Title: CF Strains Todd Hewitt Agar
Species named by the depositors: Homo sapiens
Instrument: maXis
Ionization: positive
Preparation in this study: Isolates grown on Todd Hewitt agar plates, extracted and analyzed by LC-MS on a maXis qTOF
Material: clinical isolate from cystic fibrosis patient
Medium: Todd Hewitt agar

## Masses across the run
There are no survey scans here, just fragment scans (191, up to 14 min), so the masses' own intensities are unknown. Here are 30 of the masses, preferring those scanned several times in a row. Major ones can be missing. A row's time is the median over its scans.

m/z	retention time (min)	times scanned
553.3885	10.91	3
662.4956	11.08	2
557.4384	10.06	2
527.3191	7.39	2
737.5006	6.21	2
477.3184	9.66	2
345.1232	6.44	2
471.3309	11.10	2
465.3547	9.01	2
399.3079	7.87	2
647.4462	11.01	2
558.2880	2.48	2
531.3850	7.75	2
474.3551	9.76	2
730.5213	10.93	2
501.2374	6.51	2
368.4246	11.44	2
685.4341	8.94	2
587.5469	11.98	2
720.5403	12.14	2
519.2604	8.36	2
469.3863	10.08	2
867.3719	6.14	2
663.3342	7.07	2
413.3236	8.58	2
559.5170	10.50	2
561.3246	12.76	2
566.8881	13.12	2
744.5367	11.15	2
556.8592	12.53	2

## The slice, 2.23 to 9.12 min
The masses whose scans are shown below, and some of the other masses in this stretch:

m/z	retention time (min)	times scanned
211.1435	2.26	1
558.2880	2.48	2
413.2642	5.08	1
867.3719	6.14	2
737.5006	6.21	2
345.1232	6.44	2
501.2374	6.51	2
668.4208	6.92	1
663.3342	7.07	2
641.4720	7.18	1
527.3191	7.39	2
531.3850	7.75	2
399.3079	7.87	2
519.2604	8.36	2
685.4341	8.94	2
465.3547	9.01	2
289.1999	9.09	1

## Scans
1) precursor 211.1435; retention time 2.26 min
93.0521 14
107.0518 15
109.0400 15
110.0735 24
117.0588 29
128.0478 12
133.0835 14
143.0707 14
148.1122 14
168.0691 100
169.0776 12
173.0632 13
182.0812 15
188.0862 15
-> Small ions: 148.1122 C10H14N+.

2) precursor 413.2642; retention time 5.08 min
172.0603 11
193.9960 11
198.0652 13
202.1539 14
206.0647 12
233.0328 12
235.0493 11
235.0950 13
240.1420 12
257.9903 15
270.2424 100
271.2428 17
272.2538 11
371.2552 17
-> Candidate ion formulas, none certain: C21H37N2O6+ 0.10.

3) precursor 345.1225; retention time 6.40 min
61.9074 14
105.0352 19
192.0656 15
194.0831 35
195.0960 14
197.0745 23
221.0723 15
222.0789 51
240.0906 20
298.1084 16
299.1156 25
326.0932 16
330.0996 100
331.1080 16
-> Likely formula C21H16N2O3 ([M+H]+, ion C21H17N2O3+). A better scan would help confirm this.
Assigned peaks:
  331.1080 C20H15N2O3+ loss of CH2
  299.1156 C20H15N2O+ loss of CH2O2
  192.0656 C10H10NO3+ loss of C11H7N

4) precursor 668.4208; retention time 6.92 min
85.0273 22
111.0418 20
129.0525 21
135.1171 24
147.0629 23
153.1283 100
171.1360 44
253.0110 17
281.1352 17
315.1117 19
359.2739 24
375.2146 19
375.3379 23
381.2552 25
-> Likely formula C32H58O13 ([M+NH4]+, ion C32H62NO13+).

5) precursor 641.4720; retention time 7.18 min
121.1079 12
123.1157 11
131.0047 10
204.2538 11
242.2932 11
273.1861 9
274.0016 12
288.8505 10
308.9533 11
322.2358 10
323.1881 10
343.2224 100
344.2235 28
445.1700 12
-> Tentative composition C38H66NaO6+.
Assigned peaks:
  343.2224 C20H32NaO3+
  273.1861 C18H25O2+
  123.1157 C9H15+

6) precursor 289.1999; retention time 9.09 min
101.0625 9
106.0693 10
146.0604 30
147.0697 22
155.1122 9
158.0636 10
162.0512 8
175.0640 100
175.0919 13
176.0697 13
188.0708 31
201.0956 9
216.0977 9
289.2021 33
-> Tentative composition C18H26NO2+. What was isolated is the M+1 isotope of that ion.

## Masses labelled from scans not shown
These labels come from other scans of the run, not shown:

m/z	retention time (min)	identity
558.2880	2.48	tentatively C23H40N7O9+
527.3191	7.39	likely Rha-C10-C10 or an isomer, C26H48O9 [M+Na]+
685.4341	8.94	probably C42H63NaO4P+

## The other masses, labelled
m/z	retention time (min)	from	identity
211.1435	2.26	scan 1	no label
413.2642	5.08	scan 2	no label
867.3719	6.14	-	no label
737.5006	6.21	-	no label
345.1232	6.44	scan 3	probably C21H16N2O3 [M+H]+
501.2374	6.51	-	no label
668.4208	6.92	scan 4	probably C32H58O13 [M+NH4]+
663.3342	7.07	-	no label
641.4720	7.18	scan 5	tentatively C38H66NaO6+
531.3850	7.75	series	likely an ethoxylated polymer, in a series 44.026 Da apart in neutral mass
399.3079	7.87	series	likely an ethoxylated polymer, in a series 44.026 Da apart in neutral mass
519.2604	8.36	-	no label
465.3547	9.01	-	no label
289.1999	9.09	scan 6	perhaps an isotope peak of C18H26NO2+